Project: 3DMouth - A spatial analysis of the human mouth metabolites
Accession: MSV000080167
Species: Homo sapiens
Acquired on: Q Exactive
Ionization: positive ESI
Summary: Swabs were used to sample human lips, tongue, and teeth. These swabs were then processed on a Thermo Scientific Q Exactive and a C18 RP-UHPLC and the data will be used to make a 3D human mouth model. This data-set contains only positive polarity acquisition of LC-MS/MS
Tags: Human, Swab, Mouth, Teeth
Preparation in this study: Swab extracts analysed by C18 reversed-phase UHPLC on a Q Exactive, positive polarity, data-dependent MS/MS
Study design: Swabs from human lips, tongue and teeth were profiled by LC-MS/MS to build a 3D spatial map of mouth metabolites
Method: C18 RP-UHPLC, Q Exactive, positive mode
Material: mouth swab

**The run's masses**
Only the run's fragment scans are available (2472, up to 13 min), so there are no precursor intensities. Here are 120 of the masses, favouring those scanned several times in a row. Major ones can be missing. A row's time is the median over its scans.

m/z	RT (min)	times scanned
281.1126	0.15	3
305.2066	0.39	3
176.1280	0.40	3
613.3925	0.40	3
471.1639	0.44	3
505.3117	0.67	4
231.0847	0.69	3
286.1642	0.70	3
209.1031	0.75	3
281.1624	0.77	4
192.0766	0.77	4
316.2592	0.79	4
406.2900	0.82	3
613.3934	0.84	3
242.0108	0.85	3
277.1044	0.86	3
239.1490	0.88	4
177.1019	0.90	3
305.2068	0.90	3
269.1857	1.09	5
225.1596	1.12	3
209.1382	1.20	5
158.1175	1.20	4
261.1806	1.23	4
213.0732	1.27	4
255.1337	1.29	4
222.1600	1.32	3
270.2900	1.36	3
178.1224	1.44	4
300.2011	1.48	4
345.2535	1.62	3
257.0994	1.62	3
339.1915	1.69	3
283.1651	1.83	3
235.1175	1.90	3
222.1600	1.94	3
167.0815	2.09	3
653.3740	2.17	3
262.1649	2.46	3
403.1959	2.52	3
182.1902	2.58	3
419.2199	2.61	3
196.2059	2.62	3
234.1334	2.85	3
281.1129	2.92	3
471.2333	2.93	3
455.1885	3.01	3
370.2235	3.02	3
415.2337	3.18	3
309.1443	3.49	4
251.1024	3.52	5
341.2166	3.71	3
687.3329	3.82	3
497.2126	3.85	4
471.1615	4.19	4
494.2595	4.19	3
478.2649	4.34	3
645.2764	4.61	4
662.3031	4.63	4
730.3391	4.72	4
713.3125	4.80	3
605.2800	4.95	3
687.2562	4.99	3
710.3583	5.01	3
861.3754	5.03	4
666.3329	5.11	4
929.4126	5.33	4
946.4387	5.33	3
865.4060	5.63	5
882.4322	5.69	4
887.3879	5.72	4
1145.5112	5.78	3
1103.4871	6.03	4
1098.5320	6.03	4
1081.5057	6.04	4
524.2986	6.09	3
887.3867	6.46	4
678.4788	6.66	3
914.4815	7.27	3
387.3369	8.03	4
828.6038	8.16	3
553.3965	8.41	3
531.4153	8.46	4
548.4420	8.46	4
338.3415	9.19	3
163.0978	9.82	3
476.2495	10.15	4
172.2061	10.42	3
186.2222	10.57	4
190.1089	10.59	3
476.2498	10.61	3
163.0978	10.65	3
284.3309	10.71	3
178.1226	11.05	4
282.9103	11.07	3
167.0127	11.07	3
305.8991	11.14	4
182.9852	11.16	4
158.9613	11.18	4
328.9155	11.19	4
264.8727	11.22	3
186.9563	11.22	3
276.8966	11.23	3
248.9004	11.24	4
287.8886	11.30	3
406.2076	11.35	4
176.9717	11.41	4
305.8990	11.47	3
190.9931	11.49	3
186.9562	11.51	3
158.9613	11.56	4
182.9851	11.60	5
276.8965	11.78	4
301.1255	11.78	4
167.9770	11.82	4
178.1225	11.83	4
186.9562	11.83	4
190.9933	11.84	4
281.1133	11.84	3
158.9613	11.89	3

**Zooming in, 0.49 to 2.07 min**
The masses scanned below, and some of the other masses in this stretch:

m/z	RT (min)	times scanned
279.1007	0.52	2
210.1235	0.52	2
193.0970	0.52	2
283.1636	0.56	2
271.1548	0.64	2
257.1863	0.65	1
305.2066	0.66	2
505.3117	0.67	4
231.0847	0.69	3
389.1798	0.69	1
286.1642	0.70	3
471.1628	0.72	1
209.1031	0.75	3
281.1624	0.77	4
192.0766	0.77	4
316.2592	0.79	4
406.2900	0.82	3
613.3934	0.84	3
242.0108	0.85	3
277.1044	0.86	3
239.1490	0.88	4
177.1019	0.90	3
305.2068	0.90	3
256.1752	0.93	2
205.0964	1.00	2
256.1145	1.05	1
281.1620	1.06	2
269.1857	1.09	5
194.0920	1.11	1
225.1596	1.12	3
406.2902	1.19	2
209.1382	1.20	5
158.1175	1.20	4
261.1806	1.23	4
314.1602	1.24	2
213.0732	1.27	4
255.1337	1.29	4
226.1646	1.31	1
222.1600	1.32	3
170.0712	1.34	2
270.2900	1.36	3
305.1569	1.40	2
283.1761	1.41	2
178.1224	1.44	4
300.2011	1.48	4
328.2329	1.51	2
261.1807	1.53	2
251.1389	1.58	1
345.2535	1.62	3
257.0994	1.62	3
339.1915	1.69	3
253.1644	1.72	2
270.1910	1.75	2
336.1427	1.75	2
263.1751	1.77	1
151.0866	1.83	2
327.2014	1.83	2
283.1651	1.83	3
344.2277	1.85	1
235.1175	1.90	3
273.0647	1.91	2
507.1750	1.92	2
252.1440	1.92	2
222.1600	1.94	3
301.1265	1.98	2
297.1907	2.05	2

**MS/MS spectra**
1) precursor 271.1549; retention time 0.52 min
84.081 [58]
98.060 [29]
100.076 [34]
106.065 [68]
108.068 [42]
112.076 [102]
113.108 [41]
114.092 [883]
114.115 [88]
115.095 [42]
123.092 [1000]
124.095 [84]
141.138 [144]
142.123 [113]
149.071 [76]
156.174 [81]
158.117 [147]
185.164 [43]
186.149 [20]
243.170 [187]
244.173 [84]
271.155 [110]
Likely formula C15H18N4O ([M+H]+, ion C15H19N4O+).
Peaks: 271.155 C15H19N4O+ precursor; 149.071 C8H9N2O+; 123.092 C7H11N2+; 114.092 C6H12NO+; 113.108 C6H13N2+; 112.076 C6H10NO+; 106.065 C7H8N+; 84.081 C5H10N+
Structure candidates for C15H18N4O [M+H]+, most likely first: 1,3-bis(5-amino-2-methylphenyl)urea, Cc1ccc(N)cc1NC(=O)Nc1cc(N)ccc1C 36%; 1,3-bis(3-amino-4-methylphenyl)urea, Cc1ccc(NC(=O)Nc2ccc(C)c(N)c2)cc1N 9%; 1,3-bis(3-amino-2-methylphenyl)urea, Cc1c(N)cccc1NC(=O)Nc1cccc(N)c1C 4%; other 51%

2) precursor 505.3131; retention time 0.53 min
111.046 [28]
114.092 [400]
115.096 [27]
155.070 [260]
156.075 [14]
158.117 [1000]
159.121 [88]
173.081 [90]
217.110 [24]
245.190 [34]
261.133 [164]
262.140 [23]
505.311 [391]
Best ion formula, uncertain: C24H45N2O9+.
Peaks: 505.311 C24H45N2O9+ precursor; 261.133 C12H21O6+; 173.081 C8H13O4+; 158.117 C8H16NO2+; 114.092 C6H12NO+

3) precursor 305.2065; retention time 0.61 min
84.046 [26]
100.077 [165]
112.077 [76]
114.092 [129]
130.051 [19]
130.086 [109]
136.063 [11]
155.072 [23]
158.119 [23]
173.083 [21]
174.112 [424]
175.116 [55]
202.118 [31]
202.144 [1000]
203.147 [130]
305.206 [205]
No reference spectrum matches. Formula candidates: C14H29N2O5+ 0.66. If right, neutral C14H28N2O5, [M+H]+. Assuming C14H29N2O5+: fragment formulas: 202.144 C10H20NO3+, 174.112 C8H16NO3+, 130.086 C6H12NO2+, 114.092 C6H12NO+, 112.077 C6H10NO+, 100.077 C5H10NO+.

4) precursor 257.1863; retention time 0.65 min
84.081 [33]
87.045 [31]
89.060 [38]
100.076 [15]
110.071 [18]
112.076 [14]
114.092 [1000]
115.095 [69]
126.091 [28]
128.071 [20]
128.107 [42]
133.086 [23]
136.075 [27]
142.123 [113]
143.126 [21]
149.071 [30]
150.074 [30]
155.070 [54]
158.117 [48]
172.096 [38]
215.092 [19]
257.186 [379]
Likely formula C13H24N2O3 ([M+H]+, ion C13H25N2O3+).
Peaks: 257.186 C13H25N2O3+ precursor; 158.117 C8H16NO2+; 142.123 C8H16NO+; 128.107 C7H14NO+; 114.092 C6H12NO+

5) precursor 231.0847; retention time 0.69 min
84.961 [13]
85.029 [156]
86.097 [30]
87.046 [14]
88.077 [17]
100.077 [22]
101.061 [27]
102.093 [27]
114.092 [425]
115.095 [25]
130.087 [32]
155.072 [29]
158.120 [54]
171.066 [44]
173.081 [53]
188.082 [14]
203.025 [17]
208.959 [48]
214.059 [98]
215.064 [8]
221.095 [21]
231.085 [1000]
Likely formula C9H12N4O2 ([M+Na]+, ion C9H12N4NaO2+). This scan alone may not settle the call.
Peaks: 231.085 C9H12N4NaO2+ precursor; 214.059 C9H9N3NaO2+; 114.092 C6H12NO+; 101.061 C5H9O2+; 100.077 C5H10NO+; 88.077 C4H10NO+; 85.029 C4H5O2+

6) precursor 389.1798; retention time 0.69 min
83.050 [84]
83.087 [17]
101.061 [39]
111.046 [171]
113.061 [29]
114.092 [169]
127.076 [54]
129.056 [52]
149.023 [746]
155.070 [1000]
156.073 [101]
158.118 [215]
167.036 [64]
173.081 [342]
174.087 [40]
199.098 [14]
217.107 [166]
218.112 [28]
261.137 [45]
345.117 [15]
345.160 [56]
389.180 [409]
Tentatively 1,4,7,14,17-pentaoxacyclotricosane-8,13,18,23-tetrone, O=C1CCCCC(=O)OCCOC(=O)CCCCC(=O)OCCOCCO1 (C18H28O9, [M+H]+).
Peaks: 389.180 C18H29O9+ precursor; 217.107 C10H17O5+; 173.081 C8H13O4+; 149.023 C8H5O3+; 129.056 C6H9O3+; 127.076 C7H11O2+; 111.046 C6H7O2+; 83.050 C5H7O+
Structure candidates for C18H28O9 [M+H]+, most likely first: 1,4,7,14,17-pentaoxacyclotricosane-8,13,18,23-tetrone, O=C1CCCCC(=O)OCCOC(=O)CCCCC(=O)OCCOCCO1 65%; other 35%

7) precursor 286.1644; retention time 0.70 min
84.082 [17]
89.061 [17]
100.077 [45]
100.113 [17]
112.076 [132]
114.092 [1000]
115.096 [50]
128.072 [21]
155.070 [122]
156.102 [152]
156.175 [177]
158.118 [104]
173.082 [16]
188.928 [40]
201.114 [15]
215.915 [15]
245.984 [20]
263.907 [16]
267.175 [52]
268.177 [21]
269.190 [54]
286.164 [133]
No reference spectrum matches. Formula candidates: C14H24NO5+ 0.70. Assuming C14H24NO5+: fragment formulas: 158.118 C8H16NO2+, 156.175 C10H22N+, 156.102 C8H14NO2+, 114.092 C6H12NO+, 112.076 C6H10NO+, 100.077 C5H10NO+.

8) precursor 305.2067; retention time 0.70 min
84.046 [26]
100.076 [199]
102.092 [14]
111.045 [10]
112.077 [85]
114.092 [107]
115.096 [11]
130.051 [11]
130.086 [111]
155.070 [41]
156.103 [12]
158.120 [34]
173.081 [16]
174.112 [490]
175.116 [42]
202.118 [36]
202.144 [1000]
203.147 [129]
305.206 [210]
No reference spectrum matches. Formula candidates: C14H29N2O5+ 0.64. If right, neutral C14H28N2O5, [M+H]+. Assuming C14H29N2O5+: assigned ions: 202.144 C10H20NO3+, 174.112 C8H16NO3+, 130.086 C6H12NO2+, 114.092 C6H12NO+, 112.077 C6H10NO+, 100.076 C5H10NO+.

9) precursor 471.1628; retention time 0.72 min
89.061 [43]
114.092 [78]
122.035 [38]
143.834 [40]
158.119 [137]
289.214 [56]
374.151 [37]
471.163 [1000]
Best ion formula, uncertain: C20H32KO10+. Another ion of the same compound would help confirm this.

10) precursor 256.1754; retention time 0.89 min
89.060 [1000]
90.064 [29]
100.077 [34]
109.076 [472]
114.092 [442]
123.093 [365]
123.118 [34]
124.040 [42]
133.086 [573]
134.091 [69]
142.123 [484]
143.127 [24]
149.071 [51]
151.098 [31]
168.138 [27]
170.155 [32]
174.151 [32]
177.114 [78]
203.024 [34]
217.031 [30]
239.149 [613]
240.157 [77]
Ion formula C10H26NO6+; adduct and structure open. Another ion of the same compound would help confirm this.
Peaks: 239.149 C10H23O6+; 177.114 C8H17O4+; 133.086 C6H13O3+; 89.060 C4H9O2+

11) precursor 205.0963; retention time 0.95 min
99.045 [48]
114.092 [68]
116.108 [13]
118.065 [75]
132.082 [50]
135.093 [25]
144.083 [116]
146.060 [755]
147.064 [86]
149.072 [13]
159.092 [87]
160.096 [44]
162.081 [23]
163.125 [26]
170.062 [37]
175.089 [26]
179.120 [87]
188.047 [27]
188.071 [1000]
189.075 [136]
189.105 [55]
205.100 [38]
[M+H]+, C11H12N2O2, OC(=O)C(N)Cc1c[nH]c2ccccc12, Tryptophan [level 2] Alternative with the same formula: O=C(O)CNCc1c[nH]c2ccccc12.
Peaks: 188.071 C11H10NO2+; 159.092 C10H11N2+; 146.060 C9H8NO+; 144.083 C10H10N+; 132.082 C9H10N+; 118.065 C8H8N+

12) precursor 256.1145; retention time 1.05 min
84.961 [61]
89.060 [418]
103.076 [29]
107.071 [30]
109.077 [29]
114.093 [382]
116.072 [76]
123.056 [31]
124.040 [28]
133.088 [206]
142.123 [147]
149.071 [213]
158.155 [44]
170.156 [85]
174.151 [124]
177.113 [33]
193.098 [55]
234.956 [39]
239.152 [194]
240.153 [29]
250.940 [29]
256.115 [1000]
Ion formula C10H19NNaO5+; adduct and structure open. Another ion of the same compound would help confirm this.
Peaks: 256.115 C10H19NNaO5+ precursor; 177.113 C8H17O4+; 142.123 C8H16NO+; 133.088 C6H13O3+; 124.040 C6H6NO2+; 116.072 C5H10NO2+; 114.093 C6H12NO+; 107.071 C4H11O3+; 103.076 C5H11O2+; 89.060 C4H9O2+

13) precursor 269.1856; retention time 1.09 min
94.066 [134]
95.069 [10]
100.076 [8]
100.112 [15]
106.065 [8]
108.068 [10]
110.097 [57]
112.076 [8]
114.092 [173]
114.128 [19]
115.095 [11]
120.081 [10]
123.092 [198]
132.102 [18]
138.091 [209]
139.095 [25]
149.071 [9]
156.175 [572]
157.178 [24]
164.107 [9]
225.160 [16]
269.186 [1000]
Ion formula C14H25N2O3+; adduct and structure open.
Peaks: 269.186 C14H25N2O3+ precursor; 156.175 C10H22N+; 138.091 C8H12NO+; 123.092 C7H11N2+; 114.092 C6H12NO+; 110.097 C7H12N+; 94.066 C6H8N+

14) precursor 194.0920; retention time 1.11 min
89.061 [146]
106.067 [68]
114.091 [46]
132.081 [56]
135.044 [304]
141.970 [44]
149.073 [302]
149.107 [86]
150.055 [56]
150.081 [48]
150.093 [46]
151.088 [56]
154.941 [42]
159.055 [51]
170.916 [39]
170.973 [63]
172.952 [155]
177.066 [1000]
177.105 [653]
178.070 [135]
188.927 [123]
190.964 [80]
Ion formula C9H12N3O2+; adduct and structure open.
Peaks: 177.066 C9H9N2O2+; 159.055 C9H7N2O+; 151.088 C8H11N2O+; 150.055 C8H8NO2+; 149.073 C8H9N2O+; 135.044 C8H7O2+; 106.067 C7H8N+

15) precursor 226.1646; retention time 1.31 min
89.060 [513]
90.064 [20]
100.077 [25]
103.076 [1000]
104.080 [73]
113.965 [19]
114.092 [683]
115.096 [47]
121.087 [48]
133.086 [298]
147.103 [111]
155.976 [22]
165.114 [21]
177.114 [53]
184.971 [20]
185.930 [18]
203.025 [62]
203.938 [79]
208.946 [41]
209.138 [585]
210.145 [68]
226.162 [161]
Ion formula C9H24NO5+; adduct and structure open.
Peaks: 209.138 C9H21O5+; 147.103 C7H15O3+; 133.086 C6H13O3+; 121.087 C5H13O3+; 103.076 C5H11O2+; 89.060 C4H9O2+

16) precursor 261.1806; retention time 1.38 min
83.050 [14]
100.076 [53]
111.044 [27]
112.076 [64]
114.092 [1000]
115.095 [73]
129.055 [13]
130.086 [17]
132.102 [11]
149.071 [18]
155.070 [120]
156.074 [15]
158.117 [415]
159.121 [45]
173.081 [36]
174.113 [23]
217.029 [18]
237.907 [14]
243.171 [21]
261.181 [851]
Likely formula C12H24N2O4 ([M+H]+, ion C12H25N2O4+).
Peaks: 261.181 C12H25N2O4+ precursor; 158.117 C8H16NO2+; 114.092 C6H12NO+; 112.076 C6H10NO+; 100.076 C5H10NO+
Structure candidates for C12H24N2O4 [M+H]+, most likely first: [O-][N+]1(CCOCCN2CCOCC2)CCOCC1 (in silico) 12%; other 88%

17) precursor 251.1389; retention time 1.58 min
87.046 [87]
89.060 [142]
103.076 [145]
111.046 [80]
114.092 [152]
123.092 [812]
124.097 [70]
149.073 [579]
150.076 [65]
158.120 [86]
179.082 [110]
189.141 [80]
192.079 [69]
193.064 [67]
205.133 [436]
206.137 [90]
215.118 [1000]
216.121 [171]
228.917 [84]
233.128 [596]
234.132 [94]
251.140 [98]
Likely formula C13H18N2O3 ([M+H]+, ion C13H19N2O3+).
Peaks: 251.140 C13H19N2O3+ precursor; 233.128 C13H17N2O2+; 215.118 C13H15N2O+; 205.133 C12H17N2O+; 189.141 C12H17N2+; 179.082 C9H11N2O2+; 158.120 C8H16NO2+; 149.073 C8H9N2O+; 123.092 C7H11N2+; 114.092 C6H12NO+; 111.046 C6H7O2+; 103.076 C5H11O2+; 87.046 C4H7O2+

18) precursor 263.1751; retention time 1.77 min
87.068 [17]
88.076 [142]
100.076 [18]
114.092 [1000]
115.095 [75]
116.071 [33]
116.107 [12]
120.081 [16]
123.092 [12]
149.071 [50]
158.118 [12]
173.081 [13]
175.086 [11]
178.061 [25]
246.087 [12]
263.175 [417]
Likely formula C15H22N2O2 ([M+H]+, ion C15H23N2O2+).
Peaks: 263.175 C15H23N2O2+ precursor; 149.071 C8H9N2O+; 114.092 C6H12NO+; 88.076 C4H10NO+
Structure candidates for C15H22N2O2 [M+H]+, most likely first: N-(2,6-dimethylphenyl)-2-morpholin-4-ylpropanamide, Cc1cccc(C)c1NC(=O)C(C)N1CCOCC1 13%; other 87%

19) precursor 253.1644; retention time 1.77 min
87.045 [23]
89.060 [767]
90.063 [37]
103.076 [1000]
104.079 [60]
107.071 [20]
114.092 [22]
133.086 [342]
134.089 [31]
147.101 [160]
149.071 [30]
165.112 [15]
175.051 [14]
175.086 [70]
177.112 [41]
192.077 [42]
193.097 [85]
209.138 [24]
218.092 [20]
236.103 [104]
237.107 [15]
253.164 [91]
Likely formula C11H24O6 ([M+H]+, ion C11H25O6+). Likely class: Organooxygen compounds.
Peaks: 253.164 C11H25O6+ precursor; 177.112 C8H17O4+; 147.101 C7H15O3+; 133.086 C6H13O3+; 103.076 C5H11O2+; 89.060 C4H9O2+
Structure candidates for C11H24O6 [M+H]+, most likely first: 2,5,8,11,14-Pentaoxahexadecan-16-ol, COCCOCCOCCOCCOCCO 19%; other 81%

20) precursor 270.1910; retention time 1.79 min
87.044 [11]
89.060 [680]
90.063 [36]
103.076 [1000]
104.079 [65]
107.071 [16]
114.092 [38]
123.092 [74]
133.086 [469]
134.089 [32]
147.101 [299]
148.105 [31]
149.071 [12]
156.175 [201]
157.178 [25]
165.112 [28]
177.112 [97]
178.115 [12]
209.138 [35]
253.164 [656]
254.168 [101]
Elutes with scan 19, and the two masses fit one molecule, C11H24O6, as [M+H]+ there and [M+NH4]+ here. That would make the ion C11H28NO6+.
Peaks: 253.164 C11H25O6+; 177.112 C8H17O4+; 156.175 C10H22N+; 147.101 C7H15O3+; 133.086 C6H13O3+; 103.076 C5H11O2+; 89.060 C4H9O2+

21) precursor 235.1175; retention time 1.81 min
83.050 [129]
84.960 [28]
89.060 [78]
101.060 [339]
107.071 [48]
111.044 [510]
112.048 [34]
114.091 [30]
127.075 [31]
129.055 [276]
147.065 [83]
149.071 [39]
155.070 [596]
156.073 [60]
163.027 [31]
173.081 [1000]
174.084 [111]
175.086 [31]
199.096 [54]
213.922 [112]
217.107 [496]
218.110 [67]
Likely formula C10H18O6 ([M+H]+, ion C10H19O6+).
Peaks: 217.107 C10H17O5+; 199.096 C10H15O4+; 173.081 C8H13O4+; 147.065 C6H11O4+; 129.055 C6H9O3+; 111.044 C6H7O2+; 107.071 C4H11O3+; 101.060 C5H9O2+; 89.060 C4H9O2+; 83.050 C5H7O+
Structure candidates for C10H18O6 [M+H]+, most likely first: 6-[2-(2-hydroxyethoxy)ethoxy]-6-oxohexanoic acid, O=C(O)CCCCC(=O)OCCOCCO 52%; bis(2-hydroxyethyl) hexanedioate, O=C(CCCCC(=O)OCCO)OCCO 18%; other 30%

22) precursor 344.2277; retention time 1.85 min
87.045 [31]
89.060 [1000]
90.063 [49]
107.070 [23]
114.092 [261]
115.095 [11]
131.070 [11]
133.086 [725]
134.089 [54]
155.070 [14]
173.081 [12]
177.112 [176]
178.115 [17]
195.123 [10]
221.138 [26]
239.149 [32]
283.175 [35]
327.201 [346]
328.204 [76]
Ion formula C14H34NO8+; adduct and structure open.
Peaks: 327.201 C14H31O8+; 177.112 C8H17O4+; 133.086 C6H13O3+; 89.060 C4H9O2+

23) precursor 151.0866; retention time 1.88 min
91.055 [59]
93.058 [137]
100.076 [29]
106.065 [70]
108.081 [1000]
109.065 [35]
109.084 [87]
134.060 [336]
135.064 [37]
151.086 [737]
Ion formula C8H11N2O+; adduct and structure open.
Peaks: 151.086 C8H11N2O+ precursor; 134.060 C8H8NO+; 108.081 C7H10N+; 106.065 C7H8N+; 91.055 C7H7+

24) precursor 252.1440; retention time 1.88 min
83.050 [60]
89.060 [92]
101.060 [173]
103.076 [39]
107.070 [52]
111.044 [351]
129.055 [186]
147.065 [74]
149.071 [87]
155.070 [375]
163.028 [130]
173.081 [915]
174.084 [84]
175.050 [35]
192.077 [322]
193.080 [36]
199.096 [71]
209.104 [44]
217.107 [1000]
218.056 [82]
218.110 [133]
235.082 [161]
Appears at about the same time as scan 21, and together they fit one molecule, C10H18O6, as [M+H]+ there and [M+NH4]+ here. [M+NH4]+ of C10H18O6; a weak lead is 6-[2-(2-hydroxyethoxy)ethoxy]-6-oxohexanoic acid, O=C(O)CCCCC(=O)OCCOCCO or something close to it.
Peaks: 217.107 C10H17O5+; 209.104 C8H17O6+; 199.096 C10H15O4+; 173.081 C8H13O4+; 147.065 C6H11O4+; 129.055 C6H9O3+; 111.044 C6H7O2+; 107.070 C4H11O3+; 101.060 C5H9O2+; 89.060 C4H9O2+; 83.050 C5H7O+
Structure candidates for C10H18O6 [M+NH4]+, most likely first: 6-[2-(2-hydroxyethoxy)ethoxy]-6-oxohexanoic acid, O=C(O)CCCCC(=O)OCCOCCO 41%; bis(2-hydroxyethyl) hexanedioate, O=C(CCCCC(=O)OCCO)OCCO 22%; bis(2-hydroxyethyl) 3-methylpentanedioate, CC(CC(=O)OCCO)CC(=O)OCCO 4%; other 33%

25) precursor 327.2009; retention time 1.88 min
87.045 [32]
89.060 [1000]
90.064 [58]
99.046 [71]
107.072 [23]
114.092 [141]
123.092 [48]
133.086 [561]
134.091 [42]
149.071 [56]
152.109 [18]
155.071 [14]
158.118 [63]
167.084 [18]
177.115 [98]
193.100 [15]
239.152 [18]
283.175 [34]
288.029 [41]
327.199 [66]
Best structure, with high confidence: heptaethylene glycol, OCCOCCOCCOCCOCCOCCOCCO (C14H30O8, [M+H]+).
Peaks: 327.199 C14H31O8+ precursor; 133.086 C6H13O3+; 99.046 C5H7O2+; 89.060 C4H9O2+
Structure candidates for C14H30O8 [M+H]+, most likely first: heptaethylene glycol, OCCOCCOCCOCCOCCOCCOCCO 95%; other 5%

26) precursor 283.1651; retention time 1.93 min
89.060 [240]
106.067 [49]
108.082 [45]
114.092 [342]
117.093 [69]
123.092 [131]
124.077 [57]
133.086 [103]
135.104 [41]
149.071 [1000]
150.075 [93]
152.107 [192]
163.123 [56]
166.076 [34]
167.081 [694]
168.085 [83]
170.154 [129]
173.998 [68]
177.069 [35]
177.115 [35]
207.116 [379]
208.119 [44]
Likely formula C14H22N2O4 ([M+H]+, ion C14H23N2O4+). Likely class: Benzene and substituted derivatives.
Peaks: 170.154 C10H20NO+; 167.081 C8H11N2O2+; 163.123 C10H15N2+; 152.107 C9H14NO+; 149.071 C8H9N2O+; 135.104 C6H15O3+; 124.077 C7H10NO+; 123.092 C7H11N2+; 117.093 C6H13O2+; 114.092 C6H12NO+; 108.082 C7H10N+; 106.067 C7H8N+

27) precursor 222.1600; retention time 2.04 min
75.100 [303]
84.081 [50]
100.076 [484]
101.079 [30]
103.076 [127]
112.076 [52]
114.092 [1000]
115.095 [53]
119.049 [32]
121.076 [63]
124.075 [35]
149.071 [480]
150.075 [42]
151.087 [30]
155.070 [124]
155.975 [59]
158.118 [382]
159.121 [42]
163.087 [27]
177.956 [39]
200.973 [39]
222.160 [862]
Likely formula C12H19N3O ([M+H]+, ion C12H20N3O+).
Peaks: 222.160 C12H20N3O+ precursor; 149.071 C8H9N2O+; 121.076 C7H9N2+; 114.092 C6H12NO+; 112.076 C6H10NO+; 100.076 C5H10NO+; 84.081 C5H10N+

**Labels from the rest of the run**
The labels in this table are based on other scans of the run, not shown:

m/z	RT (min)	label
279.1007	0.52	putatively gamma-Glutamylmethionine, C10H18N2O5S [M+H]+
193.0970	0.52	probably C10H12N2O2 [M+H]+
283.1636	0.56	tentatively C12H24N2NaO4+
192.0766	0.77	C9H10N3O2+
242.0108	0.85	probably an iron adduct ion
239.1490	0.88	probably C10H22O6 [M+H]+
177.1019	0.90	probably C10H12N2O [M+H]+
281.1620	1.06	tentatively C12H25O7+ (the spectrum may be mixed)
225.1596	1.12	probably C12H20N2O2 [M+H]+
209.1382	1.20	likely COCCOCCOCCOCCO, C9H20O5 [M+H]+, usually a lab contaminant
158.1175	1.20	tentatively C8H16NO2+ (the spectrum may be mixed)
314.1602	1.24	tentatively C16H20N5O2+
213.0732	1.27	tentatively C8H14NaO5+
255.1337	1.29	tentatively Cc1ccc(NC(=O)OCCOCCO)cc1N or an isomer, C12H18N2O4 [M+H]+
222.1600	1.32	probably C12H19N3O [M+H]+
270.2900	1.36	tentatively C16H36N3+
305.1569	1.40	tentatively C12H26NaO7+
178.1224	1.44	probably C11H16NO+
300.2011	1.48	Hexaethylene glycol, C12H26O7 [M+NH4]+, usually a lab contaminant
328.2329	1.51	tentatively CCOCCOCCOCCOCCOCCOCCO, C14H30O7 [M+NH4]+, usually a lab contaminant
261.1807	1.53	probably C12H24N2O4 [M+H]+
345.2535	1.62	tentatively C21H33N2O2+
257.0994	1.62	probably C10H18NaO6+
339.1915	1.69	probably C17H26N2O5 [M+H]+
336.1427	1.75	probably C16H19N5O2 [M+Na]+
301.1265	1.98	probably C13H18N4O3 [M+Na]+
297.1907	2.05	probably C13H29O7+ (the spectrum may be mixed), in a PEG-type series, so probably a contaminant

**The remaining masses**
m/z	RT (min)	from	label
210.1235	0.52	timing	probably [M+NH4]+ of the molecule that gives 193.0970 (C10H12N2O2)
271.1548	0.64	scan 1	probably C15H18N4O [M+H]+
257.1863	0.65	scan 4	probably C13H24N2O3 [M+H]+
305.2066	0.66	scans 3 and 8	no label
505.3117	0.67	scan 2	tentatively C24H45N2O9+
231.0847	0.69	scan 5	probably C9H12N4O2 [M+Na]+
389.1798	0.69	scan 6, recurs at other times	tentatively 1,4,7,14,17-pentaoxacyclotricosane-8,13,18,23-tetrone, C18H28O9 [M+H]+, usually a lab contaminant (perhaps background, or a peak's tail)
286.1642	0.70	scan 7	no label
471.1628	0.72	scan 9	tentatively C20H32KO10+
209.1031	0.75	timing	probably [M+H]+ of the molecule that gives 231.0847 (C9H12N4O2)
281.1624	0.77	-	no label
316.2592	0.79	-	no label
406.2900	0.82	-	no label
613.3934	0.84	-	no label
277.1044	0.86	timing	probably [M+K]+ of the molecule that gives 239.1490 (C10H22O6)
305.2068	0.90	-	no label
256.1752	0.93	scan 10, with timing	probably [M+NH4]+ of the molecule that gives 239.1490 (C10H22O6)
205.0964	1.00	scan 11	putatively Tryptophan or an isomer, C11H12N2O2 [M+H]+
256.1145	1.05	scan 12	probably C10H19NNaO5+
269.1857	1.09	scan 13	C14H25N2O3+
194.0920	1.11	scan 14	C9H12N3O2+
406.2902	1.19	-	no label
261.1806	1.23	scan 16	probably C12H24N2O4 [M+H]+
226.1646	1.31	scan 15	C9H24NO5+
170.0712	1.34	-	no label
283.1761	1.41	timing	probably [M+H]+ of the molecule that gives 300.2011 (Hexaethylene glycol), usually a lab contaminant
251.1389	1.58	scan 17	probably C13H18N2O3 [M+H]+
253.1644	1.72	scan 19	probably C11H24O6 [M+H]+, in a PEG-type series, so probably a contaminant
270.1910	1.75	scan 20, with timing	probably [M+NH4]+ of the molecule that gives 253.1644 (C11H24O6), in a PEG-type series, so probably a contaminant
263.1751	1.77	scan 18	probably C15H22N2O2 [M+H]+
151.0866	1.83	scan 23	C8H11N2O+
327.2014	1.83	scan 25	heptaethylene glycol, C14H30O8 [M+H]+, usually a lab contaminant
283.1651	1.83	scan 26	probably C14H22N2O4 [M+H]+
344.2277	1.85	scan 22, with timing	probably [M+NH4]+ of the molecule that gives 327.2014 (heptaethylene glycol), usually a lab contaminant
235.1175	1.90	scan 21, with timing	probably [M+H]+ of the molecule that gives 252.1440 (C10H18O6), usually a lab contaminant
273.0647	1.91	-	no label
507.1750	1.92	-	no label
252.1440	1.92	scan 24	tentatively 6-[2-(2-hydroxyethoxy)ethoxy]-6-oxohexanoic acid or an isomer, C10H18O6 [M+NH4]+, usually a lab contaminant
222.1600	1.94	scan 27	probably C12H19N3O [M+H]+

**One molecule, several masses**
- At 0.52 min, 2 masses probably come from one molecule, C10H12N2O2: 193.0970 [M+H]+ and 210.1235 [M+NH4]+.
- At 0.69 min, 2 masses probably come from one molecule, C9H12N4O2: 231.0847 [M+Na]+ and 209.1031 [M+H]+.
- At 0.88 min, 3 masses probably come from one molecule, C10H22O6: 239.1490 [M+H]+, 256.1752 [M+NH4]+ and 277.1044 [M+K]+.
- At 1.48 min, 2 masses probably come from one molecule, Hexaethylene glycol (C12H26O7), usually a lab contaminant: 300.2011 [M+NH4]+ and 283.1761 [M+H]+.
- At 1.72 min, 2 masses probably come from one molecule, C11H24O6, in a PEG-type series, so probably a contaminant: 253.1644 [M+H]+ and 270.1910 [M+NH4]+.
- At 1.83 min, 2 masses probably come from one molecule, heptaethylene glycol (C14H30O8), usually a lab contaminant: 327.2014 [M+H]+ and 344.2277 [M+NH4]+.
- At 1.92 min, 2 masses probably come from one molecule, tentatively 6-[2-(2-hydroxyethoxy)ethoxy]-6-oxohexanoic acid or an isomer (C10H18O6), usually a lab contaminant: 252.1440 [M+NH4]+ and 235.1175 [M+H]+.